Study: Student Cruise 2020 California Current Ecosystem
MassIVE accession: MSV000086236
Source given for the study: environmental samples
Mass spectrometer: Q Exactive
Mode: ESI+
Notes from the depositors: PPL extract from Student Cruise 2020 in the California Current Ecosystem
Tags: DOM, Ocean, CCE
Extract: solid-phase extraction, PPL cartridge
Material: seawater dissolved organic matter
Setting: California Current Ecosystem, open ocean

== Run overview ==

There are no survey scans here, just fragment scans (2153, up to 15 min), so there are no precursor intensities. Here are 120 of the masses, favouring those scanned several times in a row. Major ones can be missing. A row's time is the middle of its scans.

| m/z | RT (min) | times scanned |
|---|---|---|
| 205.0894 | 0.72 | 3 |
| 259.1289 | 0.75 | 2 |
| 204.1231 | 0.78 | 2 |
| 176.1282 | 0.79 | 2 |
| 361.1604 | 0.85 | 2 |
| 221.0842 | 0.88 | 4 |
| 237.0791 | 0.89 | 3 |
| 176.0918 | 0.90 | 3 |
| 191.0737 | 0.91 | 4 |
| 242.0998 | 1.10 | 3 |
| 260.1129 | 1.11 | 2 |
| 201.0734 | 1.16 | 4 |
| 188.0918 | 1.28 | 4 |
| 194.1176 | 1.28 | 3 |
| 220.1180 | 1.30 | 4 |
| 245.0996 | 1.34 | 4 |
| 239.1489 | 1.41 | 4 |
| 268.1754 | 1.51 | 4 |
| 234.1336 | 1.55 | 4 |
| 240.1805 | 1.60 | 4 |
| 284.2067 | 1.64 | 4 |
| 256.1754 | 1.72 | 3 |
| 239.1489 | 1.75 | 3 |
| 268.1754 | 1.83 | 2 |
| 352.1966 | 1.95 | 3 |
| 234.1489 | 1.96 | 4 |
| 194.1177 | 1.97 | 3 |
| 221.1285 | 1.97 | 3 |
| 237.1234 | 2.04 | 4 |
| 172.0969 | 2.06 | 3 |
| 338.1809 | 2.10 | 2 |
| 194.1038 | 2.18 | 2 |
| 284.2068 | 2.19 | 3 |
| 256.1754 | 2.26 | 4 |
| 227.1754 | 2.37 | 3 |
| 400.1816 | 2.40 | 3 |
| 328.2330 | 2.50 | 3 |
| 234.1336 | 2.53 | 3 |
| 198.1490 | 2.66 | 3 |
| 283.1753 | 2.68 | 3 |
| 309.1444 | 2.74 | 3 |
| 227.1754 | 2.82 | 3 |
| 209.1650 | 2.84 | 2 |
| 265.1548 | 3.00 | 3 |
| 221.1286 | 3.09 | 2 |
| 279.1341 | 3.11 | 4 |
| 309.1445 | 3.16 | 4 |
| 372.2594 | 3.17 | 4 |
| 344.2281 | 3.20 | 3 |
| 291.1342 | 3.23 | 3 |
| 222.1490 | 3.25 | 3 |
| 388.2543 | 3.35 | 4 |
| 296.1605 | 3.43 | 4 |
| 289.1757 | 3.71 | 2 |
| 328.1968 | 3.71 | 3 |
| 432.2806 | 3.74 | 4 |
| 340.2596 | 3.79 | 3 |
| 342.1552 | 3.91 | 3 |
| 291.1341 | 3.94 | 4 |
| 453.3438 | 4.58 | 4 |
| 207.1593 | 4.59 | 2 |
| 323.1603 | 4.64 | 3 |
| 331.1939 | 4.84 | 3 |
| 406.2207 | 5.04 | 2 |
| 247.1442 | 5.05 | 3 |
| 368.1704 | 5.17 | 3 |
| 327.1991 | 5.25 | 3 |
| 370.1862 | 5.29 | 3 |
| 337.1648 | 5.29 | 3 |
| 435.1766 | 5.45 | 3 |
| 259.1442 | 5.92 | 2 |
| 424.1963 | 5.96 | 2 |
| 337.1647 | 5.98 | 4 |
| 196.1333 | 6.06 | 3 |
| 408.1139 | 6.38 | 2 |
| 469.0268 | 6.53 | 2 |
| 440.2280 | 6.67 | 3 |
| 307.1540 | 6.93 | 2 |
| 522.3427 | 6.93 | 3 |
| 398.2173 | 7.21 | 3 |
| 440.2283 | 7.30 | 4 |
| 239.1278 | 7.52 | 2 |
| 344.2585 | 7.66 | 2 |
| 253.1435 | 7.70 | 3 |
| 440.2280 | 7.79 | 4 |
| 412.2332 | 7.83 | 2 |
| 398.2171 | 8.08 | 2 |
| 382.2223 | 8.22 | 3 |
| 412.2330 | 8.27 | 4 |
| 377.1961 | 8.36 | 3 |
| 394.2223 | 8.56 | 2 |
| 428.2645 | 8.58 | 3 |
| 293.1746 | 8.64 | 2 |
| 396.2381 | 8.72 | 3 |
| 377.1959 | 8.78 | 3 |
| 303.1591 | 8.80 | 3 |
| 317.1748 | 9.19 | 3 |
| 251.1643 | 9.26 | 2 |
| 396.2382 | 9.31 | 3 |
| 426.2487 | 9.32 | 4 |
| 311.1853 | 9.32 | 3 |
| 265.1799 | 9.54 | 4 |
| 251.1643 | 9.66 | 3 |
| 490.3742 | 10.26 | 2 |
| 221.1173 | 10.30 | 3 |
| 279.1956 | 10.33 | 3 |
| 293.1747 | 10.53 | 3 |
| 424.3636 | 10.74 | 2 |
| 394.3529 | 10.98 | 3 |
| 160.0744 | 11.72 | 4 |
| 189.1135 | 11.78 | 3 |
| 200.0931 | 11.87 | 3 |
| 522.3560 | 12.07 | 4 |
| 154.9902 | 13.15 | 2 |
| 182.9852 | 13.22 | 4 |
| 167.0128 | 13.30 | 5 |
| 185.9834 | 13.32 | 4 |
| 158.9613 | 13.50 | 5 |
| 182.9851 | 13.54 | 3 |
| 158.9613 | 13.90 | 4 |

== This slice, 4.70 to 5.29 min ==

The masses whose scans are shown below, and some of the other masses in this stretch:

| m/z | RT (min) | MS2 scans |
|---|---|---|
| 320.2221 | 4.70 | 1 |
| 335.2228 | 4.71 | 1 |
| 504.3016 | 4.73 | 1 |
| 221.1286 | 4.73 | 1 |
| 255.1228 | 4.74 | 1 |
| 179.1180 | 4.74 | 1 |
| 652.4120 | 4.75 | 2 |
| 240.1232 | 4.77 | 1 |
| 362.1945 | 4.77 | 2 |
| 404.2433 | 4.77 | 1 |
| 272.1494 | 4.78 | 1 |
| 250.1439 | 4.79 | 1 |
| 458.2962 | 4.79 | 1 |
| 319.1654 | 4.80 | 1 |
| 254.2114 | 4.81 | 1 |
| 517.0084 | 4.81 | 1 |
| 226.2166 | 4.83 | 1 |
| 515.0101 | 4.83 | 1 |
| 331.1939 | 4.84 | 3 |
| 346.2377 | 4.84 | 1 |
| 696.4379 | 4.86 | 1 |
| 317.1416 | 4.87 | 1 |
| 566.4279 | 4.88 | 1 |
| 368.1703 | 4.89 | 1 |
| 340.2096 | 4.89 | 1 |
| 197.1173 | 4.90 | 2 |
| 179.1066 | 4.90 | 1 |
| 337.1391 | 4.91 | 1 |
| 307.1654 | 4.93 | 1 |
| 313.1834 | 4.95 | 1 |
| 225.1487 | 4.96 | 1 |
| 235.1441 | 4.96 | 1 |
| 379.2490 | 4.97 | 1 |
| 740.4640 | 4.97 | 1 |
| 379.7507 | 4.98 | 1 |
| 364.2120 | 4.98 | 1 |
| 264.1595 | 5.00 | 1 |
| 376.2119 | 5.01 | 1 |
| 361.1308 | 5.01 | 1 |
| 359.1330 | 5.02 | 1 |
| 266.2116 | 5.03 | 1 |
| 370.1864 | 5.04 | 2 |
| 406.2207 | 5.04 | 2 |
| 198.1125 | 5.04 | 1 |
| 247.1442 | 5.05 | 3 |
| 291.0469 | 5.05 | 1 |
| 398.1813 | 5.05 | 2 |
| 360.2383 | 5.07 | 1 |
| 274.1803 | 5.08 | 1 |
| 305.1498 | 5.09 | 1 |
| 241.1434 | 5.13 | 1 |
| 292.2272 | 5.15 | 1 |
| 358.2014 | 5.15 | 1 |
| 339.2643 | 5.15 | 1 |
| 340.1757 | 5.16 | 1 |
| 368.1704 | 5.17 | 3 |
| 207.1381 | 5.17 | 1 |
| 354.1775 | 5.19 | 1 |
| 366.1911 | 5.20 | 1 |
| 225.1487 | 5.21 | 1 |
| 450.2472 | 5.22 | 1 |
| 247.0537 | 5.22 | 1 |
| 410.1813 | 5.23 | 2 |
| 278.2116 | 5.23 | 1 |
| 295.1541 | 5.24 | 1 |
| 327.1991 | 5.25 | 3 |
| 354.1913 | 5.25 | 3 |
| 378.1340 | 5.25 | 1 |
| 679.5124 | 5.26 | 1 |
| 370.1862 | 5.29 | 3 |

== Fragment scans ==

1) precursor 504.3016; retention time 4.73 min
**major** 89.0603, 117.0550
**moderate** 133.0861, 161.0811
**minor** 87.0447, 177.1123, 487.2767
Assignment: [M+NH4]+ of C21H42O12, probably COC(=O)COCCOCCOCCOCCOCCOCCOCCOCCOCCO. (p = 0.78). Likely class: Carboxylic acids and derivatives.
Peak formulas, by exact mass: 87.0447 C4H7O2+ | 89.0603 C4H9O2+ from *CCOCCO | 117.0550 C5H9O3+ | 161.0811 C7H13O4+ | 177.1123 C8H17O4+ from *CCOCCOCCOCCO
Structure candidates for C21H42O12 [M+NH4]+, most likely first: COC(=O)COCCOCCOCCOCCOCCOCCOCCOCCOCCO 78% | something else 22%

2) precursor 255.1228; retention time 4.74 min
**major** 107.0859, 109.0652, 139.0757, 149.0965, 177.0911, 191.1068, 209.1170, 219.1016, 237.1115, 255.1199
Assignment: Losses from the precursor: 2 H2O to 219.1016, CH2O2 to 209.1170, CH2O2 + H2O to 191.1068, C6H10O4 to 109.0652. Low-mass fragments fit 149.0965 C10H13O+, 139.0757 C8H11O2+, 109.0652 C7H9O+, 107.0859 C8H11+. No confident formula. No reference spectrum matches.

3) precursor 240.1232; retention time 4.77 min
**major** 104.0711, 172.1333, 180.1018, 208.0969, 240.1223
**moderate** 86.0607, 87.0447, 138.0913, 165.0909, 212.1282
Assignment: C12H18NO4+; most likely C12H17NO4 as [M+H]+. No structure assigned. (p = 0.84).
Peak formulas, by exact mass: 86.0607 C4H8NO+ | 87.0447 C4H7O2+ | 104.0711 C4H10NO2+ | 138.0913 C8H12NO+ | 165.0909 C10H13O2+ loss of C2H5NO2 | 180.1018 C10H14NO2+ loss of C2H4O2 | 208.0969 C11H14NO3+ loss of CH4O | 212.1282 C11H18NO3+ loss of CO | 240.1223 precursor

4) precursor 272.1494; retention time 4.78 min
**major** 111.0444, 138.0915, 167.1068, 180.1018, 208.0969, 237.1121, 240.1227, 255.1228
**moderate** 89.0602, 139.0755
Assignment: C13H22NO5+; most likely C13H21NO5 as [M+H]+. No structure assigned. (p = 0.85).
Peak formulas, by exact mass: 89.0602 C4H9O2+ | 111.0444 C6H7O2+ | 138.0915 C8H12NO+ | 139.0755 C8H11O2+ | 167.1068 C10H15O2+ | 180.1018 C10H14NO2+ loss of C3H8O3 | 208.0969 C11H14NO3+ | 237.1121 C13H17O4+ loss of H2O + NH3 | 255.1228 C13H19O5+ loss of NH3

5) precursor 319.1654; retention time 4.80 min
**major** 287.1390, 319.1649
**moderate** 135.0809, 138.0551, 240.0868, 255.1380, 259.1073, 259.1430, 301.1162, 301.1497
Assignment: C17H23N2O4+; most likely C17H22N2O4 as [M+H]+. No structure assigned.

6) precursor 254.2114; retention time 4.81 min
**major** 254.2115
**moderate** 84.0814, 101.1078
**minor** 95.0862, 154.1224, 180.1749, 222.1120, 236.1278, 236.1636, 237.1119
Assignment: Tentative composition C15H28NO2+. (p = 0.74).
Peak formulas, by exact mass: 84.0814 C5H10N+ | 95.0862 C7H11+ | 154.1224 C9H16NO+ | 180.1749 C12H22N+ loss of C3H6O2 | 254.2115 precursor

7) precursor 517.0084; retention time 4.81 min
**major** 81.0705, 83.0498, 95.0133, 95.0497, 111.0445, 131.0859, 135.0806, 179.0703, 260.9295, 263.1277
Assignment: Low-mass fragments fit 135.0806 C9H11O+, 131.0859 C10H11+, 111.0445 C6H7O2+, 95.0497 C6H7O+, 95.0133 C5H3O2+, 83.0498 C5H7O+, 81.0705 C6H9+. No confident formula. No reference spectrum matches.

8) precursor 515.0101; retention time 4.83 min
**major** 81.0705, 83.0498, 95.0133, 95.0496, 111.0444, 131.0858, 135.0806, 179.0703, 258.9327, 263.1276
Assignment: Low-mass fragments fit 135.0806 C9H11O+, 131.0858 C10H11+, 111.0444 C6H7O2+, 95.0496 C6H7O+, 95.0133 C5H3O2+, 83.0498 C5H7O+, 81.0705 C6H9+. No confident formula. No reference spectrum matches.

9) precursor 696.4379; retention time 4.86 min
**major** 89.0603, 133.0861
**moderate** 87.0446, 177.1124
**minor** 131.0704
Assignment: [M+NH4]+ of C30H62O16, probably HO-PEG15-OH, OCCOCCOCCOCCOCCOCCOCCOCCOCCOCCOCCOCCOCCOCCOCCO. (p = 0.89). Likely class: Organooxygen compounds.
Peak formulas, by exact mass: 87.0446 C4H7O2+ | 89.0603 C4H9O2+ from *CCOCCO | 131.0704 C6H11O3+ | 177.1124 C8H17O4+ from *CCOCCOCCOCCO
Structure candidates for C30H62O16 [M+NH4]+, most likely first: HO-PEG15-OH, OCCOCCOCCOCCOCCOCCOCCOCCOCCOCCOCCOCCOCCOCCOCCO 89% | something else 11%

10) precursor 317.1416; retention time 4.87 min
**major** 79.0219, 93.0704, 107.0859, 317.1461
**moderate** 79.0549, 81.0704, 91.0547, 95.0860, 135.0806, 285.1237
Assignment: Candidate ion formulas, none certain: C15H25O5S+ 0.66. If right, neutral C15H24O5S, [M+H]+. Assuming C15H25O5S+: fragment formulas: 135.0806 C9H11O+, 107.0859 C8H11+, 95.0860 C7H11+, 93.0704 C7H9+, 91.0547 C7H7+, 81.0704 C6H9+, 79.0549 C6H7+, 79.0219 C2H7OS+. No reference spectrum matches.

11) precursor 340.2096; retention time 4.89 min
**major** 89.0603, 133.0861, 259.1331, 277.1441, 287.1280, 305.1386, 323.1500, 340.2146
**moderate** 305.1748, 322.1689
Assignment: Low-mass fragments fit 89.0603 C4H9O2+. Possible markers: 89.0603 (polyethylene glycol unit). No confident formula. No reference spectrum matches.

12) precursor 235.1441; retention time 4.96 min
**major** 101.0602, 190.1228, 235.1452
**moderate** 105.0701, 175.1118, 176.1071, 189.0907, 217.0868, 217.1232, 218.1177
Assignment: C13H19N2O2+; most likely C13H18N2O2 as [M+H]+. No structure assigned. (p = 0.82).
Peak formulas, by exact mass: 101.0602 C5H9O2+ | 105.0701 C8H9+ | 175.1118 C12H15O+ loss of CH4N2O | 176.1071 C11H14NO+ loss of C2H5NO | 189.0907 C12H13O2+ loss of CH6N2 | 190.1228 C12H16NO+ loss of CH3NO | 218.1177 C13H16NO2+ loss of NH3 | 235.1452 precursor

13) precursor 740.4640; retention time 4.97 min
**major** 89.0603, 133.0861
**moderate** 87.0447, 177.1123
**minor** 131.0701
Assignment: [M+NH4]+ of C32H66O17, probably HO-PEG16-OH, OCCOCCOCCOCCOCCOCCOCCOCCOCCOCCOCCOCCOCCOCCOCCOCCO. (p = 0.84). Likely class: Organooxygen compounds.
Peak formulas, by exact mass: 87.0447 C4H7O2+ | 89.0603 C4H9O2+ from *CCOCCO | 177.1123 C8H17O4+ from *CCOCCOCCOCCO
Structure candidates for C32H66O17 [M+NH4]+, most likely first: HO-PEG16-OH, OCCOCCOCCOCCOCCOCCOCCOCCOCCOCCOCCOCCOCCOCCOCCOCCO 84% | something else 16%

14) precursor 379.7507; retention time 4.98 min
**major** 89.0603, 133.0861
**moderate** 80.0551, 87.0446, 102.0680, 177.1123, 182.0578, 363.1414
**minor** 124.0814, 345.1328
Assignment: Low-mass fragments fit 89.0603 C4H9O2+, 87.0446 C4H7O2+. Possible markers: 89.0603 (polyethylene glycol unit). No confident formula. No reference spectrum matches.

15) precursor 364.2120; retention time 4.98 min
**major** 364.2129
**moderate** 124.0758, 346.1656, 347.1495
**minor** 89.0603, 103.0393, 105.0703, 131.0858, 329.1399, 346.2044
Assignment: Tentative composition C20H30NO5+. (p = 0.84).
Peak formulas, by exact mass: 103.0393 C4H7O3+ | 105.0703 C8H9+ | 124.0758 C7H10NO+ | 131.0858 C10H11+ | 364.2129 precursor

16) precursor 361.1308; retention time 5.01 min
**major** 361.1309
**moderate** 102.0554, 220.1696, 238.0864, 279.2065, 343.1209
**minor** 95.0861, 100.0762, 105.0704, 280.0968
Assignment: Losses from the precursor: H2O to 343.1209. Low-mass fragments fit 105.0704 C8H9+, 102.0554 C4H8NO2+, 100.0762 C5H10NO+, 95.0861 C7H11+. No confident formula. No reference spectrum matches.

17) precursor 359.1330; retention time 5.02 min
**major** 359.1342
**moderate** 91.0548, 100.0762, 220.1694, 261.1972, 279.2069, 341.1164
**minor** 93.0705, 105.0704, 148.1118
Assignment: Low-mass fragments fit 105.0704 C8H9+, 100.0762 C5H10NO+, 93.0705 C7H9+, 91.0548 C7H7+. Possible markers: 91.0548 (benzyl or tropylium). No confident formula. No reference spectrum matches.

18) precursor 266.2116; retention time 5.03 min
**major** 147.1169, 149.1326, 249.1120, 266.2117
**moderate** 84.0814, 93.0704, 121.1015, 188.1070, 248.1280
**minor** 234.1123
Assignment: Tentative composition C16H28NO2+. (p = 0.65).
Peak formulas, by exact mass: 84.0814 C5H10N+ | 93.0704 C7H9+ | 147.1169 C11H15+ | 149.1326 C11H17+ | 266.2117 precursor

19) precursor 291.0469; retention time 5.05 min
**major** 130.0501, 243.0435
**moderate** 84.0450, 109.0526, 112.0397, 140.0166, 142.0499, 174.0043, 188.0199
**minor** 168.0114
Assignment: C10H15N2O4S2+; most likely C10H14N2O4S2 as [M+H]+. No structure assigned. (p = 0.72). Likely class: Carboxylic acids and derivatives.
Peak formulas, by exact mass: 84.0450 C4H6NO+ | 112.0397 C5H6NO2+ | 130.0501 C5H8NO3+ | 140.0166 C6H6NOS+ | 142.0499 C6H8NO3+ | 168.0114 C7H6NO2S+ | 174.0043 C6H8NOS2+ | 188.0199 C7H10NOS2+ | 243.0435 C9H11N2O4S+ loss of CH4S

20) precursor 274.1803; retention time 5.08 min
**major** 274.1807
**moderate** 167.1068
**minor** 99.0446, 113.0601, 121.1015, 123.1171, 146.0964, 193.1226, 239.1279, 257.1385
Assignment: Low-mass fragments fit 123.1171 C9H15+, 113.0601 C6H9O2+, 99.0446 C5H7O2+. No confident formula. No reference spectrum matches.

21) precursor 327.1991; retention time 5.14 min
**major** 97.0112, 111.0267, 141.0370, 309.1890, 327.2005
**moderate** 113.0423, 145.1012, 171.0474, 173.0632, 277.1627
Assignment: Composition C18H31O3S+; not identified further. (p = 0.95).
Peak formulas, by exact mass: 97.0112 C5H5S+ | 111.0267 C6H7S+ | 113.0423 C6H9S+ | 141.0370 C7H9OS+ | 171.0474 C8H11O2S+ | 173.0632 C8H13O2S+ | 277.1627 C17H25OS+ | 309.1890 C18H29O2S+ loss of H2O | 327.2005 precursor

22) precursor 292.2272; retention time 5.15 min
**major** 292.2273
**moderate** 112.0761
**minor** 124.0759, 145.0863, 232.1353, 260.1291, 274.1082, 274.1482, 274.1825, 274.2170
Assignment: Composition C18H30NO2+; not identified further. (p = 0.98).
Peak formulas, by exact mass: 112.0761 C6H10NO+ | 124.0759 C7H10NO+ | 274.2170 C18H28NO+ loss of H2O | 292.2273 precursor
Structure candidates, most likely first: Nandrolone, CC12CCC3C4CCC(=O)C=C4CCC3C1CCC2O as [M+NH4]+ 19% | CN1C(=O)CCC2C3CCC4(C)C(O)CCC4C3CCC21 as [M+H]+ 7% | CN1C(=O)CCC2C3CCC4(C)CC(O)CC4C3CCC21 as [M+H]+ 6% | something else 68%

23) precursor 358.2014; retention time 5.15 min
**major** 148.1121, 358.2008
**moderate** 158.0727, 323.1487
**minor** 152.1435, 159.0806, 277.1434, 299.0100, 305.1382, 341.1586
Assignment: Tentative composition C21H28NO4+. Another ion of the same compound would help confirm this. (p = 0.64).
Peak formulas, by exact mass: 148.1121 C10H14N+ | 152.1435 C10H18N+ | 158.0727 C11H10O+• | 159.0806 C11H11O+ | 358.2008 precursor

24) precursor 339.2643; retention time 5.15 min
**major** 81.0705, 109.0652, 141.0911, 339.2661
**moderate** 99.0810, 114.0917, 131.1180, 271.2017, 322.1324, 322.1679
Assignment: Tentative composition C19H35N2O3+. (p = 0.72).
Peak formulas, by exact mass: 81.0705 C6H9+ | 99.0810 C6H11O+ | 109.0652 C7H9O+ | 114.0917 C6H12NO+ | 131.1180 C6H15N2O+ | 141.0911 C8H13O2+ | 271.2017 C14H27N2O3+ loss of C5H8 | 339.2661 precursor

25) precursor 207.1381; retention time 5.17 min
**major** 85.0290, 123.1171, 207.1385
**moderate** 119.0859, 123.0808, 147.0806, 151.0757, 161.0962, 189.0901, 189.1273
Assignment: Composition C13H19O2+; not identified further. (p = 0.99).
Peak formulas, by exact mass: 85.0290 C4H5O2+ | 119.0859 C9H11+ loss of C4H8O2 | 123.0808 C8H11O+ loss of C5H8O | 123.1171 C9H15+ loss of C4H4O2 | 147.0806 C10H11O+ loss of C3H8O | 151.0757 C9H11O2+ loss of C4H8 | 161.0962 C11H13O+ loss of C2H6O | 189.1273 C13H17O+ loss of H2O | 207.1385 precursor

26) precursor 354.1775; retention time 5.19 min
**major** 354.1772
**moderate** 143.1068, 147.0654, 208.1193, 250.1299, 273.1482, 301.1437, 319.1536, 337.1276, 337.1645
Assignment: Losses from the precursor: C6H10O4 to 208.1193. Low-mass fragments fit 147.0654 C6H11O4+, 143.1068 C8H15O2+. No confident formula. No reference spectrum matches.

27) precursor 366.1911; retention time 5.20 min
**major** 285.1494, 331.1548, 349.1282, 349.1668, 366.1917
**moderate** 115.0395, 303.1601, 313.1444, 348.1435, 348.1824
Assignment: Composition C19H28NO6+; not identified further. (p = 1.00).
Peak formulas, by exact mass: 115.0395 C5H7O3+ | 285.1494 C18H21O3+ | 303.1601 C18H23O4+ loss of CH5NO2 | 313.1444 C19H21O4+ loss of 2 H2O + NH3 | 331.1548 C19H23O5+ loss of H2O + NH3 | 348.1824 C19H26NO5+ loss of H2O | 349.1668 C19H25O6+ loss of NH3 | 366.1917 precursor

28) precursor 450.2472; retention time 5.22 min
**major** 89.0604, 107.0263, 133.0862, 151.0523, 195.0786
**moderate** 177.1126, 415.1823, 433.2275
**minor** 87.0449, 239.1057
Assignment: [M+NH4]+ of C18H37ClO9, probably OCCOCCOCCOCCOCCOCCOCCOCCOCCCl. (p = 0.76). Likely class: Organooxygen compounds.
Peak formulas, by exact mass: 87.0449 C4H7O2+ | 89.0604 C4H9O2+ from *CCOCCO | 107.0263 C4H8ClO+ from *CCOCCCl | 151.0523 C6H12ClO2+ from *CCOCCOCCCl | 177.1126 C8H17O4+ from *CCOCCOCCOCCO | 195.0786 C8H16ClO3+ from *CCOCCOCCOCCCl | 239.1057 C10H20ClO4+ from *CCOCCOCCOCCOCCCl
Structure candidates for C18H37ClO9 [M+NH4]+, most likely first: OCCOCCOCCOCCOCCOCCOCCOCCOCCCl 76% | something else 24%

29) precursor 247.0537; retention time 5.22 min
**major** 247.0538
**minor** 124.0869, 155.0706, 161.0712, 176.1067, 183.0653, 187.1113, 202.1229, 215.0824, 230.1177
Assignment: Low-mass fragments fit 161.0712 C9H9N2O+. No confident formula. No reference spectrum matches.

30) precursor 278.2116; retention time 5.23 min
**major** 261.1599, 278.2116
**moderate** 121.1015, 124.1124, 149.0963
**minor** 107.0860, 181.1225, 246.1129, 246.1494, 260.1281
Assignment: Composition C17H28NO2+; not identified further. (p = 0.99).
Peak formulas, by exact mass: 107.0860 C8H11+ | 124.1124 C8H14N+ | 149.0963 C10H13O+ | 181.1225 C11H17O2+ loss of C6H11N | 278.2116 precursor

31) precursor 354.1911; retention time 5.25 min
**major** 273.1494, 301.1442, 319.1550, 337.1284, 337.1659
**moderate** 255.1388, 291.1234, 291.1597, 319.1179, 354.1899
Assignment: Composition C18H28NO6+; not identified further. (p = 1.00).
Peak formulas, by exact mass: 255.1388 C17H19O2+ | 273.1494 C17H21O3+ | 291.1234 C16H19O5+ | 291.1597 C17H23O4+ loss of CH5NO2 | 301.1442 C18H21O4+ loss of 2 H2O + NH3 | 319.1550 C18H23O5+ loss of H2O + NH3 | 337.1659 C18H25O6+ loss of NH3 | 354.1899 precursor

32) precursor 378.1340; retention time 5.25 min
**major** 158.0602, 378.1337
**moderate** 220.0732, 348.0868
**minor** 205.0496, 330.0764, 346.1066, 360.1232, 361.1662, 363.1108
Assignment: C22H20NO5+; most likely C22H19NO5 as [M+H]+. No structure assigned. (p = 0.88).
Peak formulas, by exact mass: 158.0602 C10H8NO+ | 205.0496 C11H9O4+ | 220.0732 C12H12O4+• | 330.0764 C20H12NO4+ | 378.1337 precursor

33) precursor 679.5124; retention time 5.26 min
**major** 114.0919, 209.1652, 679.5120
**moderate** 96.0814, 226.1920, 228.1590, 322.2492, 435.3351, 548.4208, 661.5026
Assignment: Composition C36H67N6O6+; not identified further. (p = 0.90). Likely class: Lactams.
Peak formulas, by exact mass: 96.0814 C6H10N+ | 114.0919 C6H12NO+ | 209.1652 C12H21N2O+ | 226.1920 C12H24N3O+ | 322.2492 C18H32N3O2+ | 435.3351 C24H43N4O3+ | 661.5026 C36H65N6O5+ loss of H2O | 679.5120 precursor

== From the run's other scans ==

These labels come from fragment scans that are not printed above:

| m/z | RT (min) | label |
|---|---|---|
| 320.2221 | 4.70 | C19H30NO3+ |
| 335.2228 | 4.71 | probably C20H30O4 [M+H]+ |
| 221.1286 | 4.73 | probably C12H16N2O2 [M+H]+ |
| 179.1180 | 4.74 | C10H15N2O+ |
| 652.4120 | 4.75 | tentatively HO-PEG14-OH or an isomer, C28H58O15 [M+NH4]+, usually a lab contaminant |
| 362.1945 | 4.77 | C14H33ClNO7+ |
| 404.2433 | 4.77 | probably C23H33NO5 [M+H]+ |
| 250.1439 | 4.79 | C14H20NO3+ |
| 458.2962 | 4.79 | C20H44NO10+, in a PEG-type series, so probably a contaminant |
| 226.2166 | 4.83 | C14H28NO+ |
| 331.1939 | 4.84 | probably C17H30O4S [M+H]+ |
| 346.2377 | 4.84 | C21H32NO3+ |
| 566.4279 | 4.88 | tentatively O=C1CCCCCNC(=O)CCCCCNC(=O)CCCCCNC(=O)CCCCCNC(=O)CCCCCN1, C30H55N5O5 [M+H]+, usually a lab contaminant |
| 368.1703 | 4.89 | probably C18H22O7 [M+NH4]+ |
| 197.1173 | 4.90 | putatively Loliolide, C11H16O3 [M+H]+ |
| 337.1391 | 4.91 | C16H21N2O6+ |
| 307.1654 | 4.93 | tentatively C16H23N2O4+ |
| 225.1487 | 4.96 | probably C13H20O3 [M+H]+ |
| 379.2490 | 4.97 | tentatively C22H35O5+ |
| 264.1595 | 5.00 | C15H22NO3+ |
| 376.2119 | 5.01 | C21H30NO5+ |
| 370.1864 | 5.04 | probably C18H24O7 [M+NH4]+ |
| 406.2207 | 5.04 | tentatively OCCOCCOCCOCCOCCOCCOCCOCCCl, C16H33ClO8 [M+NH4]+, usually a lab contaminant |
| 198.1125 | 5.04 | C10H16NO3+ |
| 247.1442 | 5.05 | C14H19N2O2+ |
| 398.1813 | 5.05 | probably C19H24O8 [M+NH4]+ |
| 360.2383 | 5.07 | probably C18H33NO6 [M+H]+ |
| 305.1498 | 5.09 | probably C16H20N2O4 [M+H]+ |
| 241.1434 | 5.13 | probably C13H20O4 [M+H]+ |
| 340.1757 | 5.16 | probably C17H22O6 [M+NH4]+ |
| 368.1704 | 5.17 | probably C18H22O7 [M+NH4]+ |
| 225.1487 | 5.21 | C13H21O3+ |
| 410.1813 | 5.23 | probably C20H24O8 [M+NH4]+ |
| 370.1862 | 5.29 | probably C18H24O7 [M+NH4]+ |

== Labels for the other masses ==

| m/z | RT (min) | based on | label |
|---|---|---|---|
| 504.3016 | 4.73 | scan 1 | likely COC(=O)COCCOCCOCCOCCOCCOCCOCCOCCOCCO, C21H42O12 [M+NH4]+, usually a lab contaminant |
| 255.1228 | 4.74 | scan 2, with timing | probably [M+H-NH3]+ of the molecule that gives 272.1494 (C13H21NO5) |
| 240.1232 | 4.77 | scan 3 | probably C12H17NO4 [M+H]+ |
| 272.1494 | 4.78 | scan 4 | probably C13H21NO5 [M+H]+ |
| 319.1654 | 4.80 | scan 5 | probably C17H22N2O4 [M+H]+ |
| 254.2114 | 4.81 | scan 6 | tentatively C15H28NO2+ |
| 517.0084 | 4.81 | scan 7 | unassigned |
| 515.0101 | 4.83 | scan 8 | unassigned |
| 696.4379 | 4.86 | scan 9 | likely HO-PEG15-OH, C30H62O16 [M+NH4]+, usually a lab contaminant |
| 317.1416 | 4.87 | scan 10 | unassigned |
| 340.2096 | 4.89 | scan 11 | unassigned |
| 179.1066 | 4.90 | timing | probably [M+H-H2O]+ of the molecule that gives 197.1173 (putatively Loliolide) |
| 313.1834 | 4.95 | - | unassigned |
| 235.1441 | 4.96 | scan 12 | probably C13H18N2O2 [M+H]+ |
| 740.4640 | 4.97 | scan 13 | likely HO-PEG16-OH, C32H66O17 [M+NH4]+, usually a lab contaminant |
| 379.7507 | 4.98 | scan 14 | unassigned |
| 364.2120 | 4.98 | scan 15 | tentatively C20H30NO5+ |
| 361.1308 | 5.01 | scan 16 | unassigned |
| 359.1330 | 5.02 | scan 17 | unassigned |
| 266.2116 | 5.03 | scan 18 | tentatively C16H28NO2+ |
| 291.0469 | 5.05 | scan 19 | probably C10H14N2O4S2 [M+H]+ |
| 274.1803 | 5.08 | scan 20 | unassigned |
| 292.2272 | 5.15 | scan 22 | C18H30NO2+ |
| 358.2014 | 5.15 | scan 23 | tentatively C21H28NO4+ |
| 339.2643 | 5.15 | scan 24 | tentatively C19H35N2O3+ |
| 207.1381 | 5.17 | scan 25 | C13H19O2+ |
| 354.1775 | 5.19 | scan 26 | unassigned |
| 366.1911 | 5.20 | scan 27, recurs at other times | C19H28NO6+ (perhaps background, or a peak's tail) |
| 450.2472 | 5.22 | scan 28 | likely OCCOCCOCCOCCOCCOCCOCCOCCOCCCl, C18H37ClO9 [M+NH4]+, usually a lab contaminant |
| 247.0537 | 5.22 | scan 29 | unassigned |
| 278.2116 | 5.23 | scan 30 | C17H28NO2+ |
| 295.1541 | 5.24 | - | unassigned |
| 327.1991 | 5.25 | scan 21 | C18H31O3S+ |
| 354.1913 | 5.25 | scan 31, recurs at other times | C18H28NO6+ (perhaps background, or a peak's tail) |
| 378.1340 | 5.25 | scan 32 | probably C22H19NO5 [M+H]+ |
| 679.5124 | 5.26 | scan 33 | C36H67N6O6+ |

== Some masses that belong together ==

- At 4.78 min, 2 masses probably come from one molecule, C13H21NO5: 272.1494 [M+H]+ and 255.1228 [M+H-NH3]+.
- At 4.90 min, 2 masses probably come from one molecule, putatively Loliolide (C11H16O3): 197.1173 [M+H]+ and 179.1066 [M+H-H2O]+.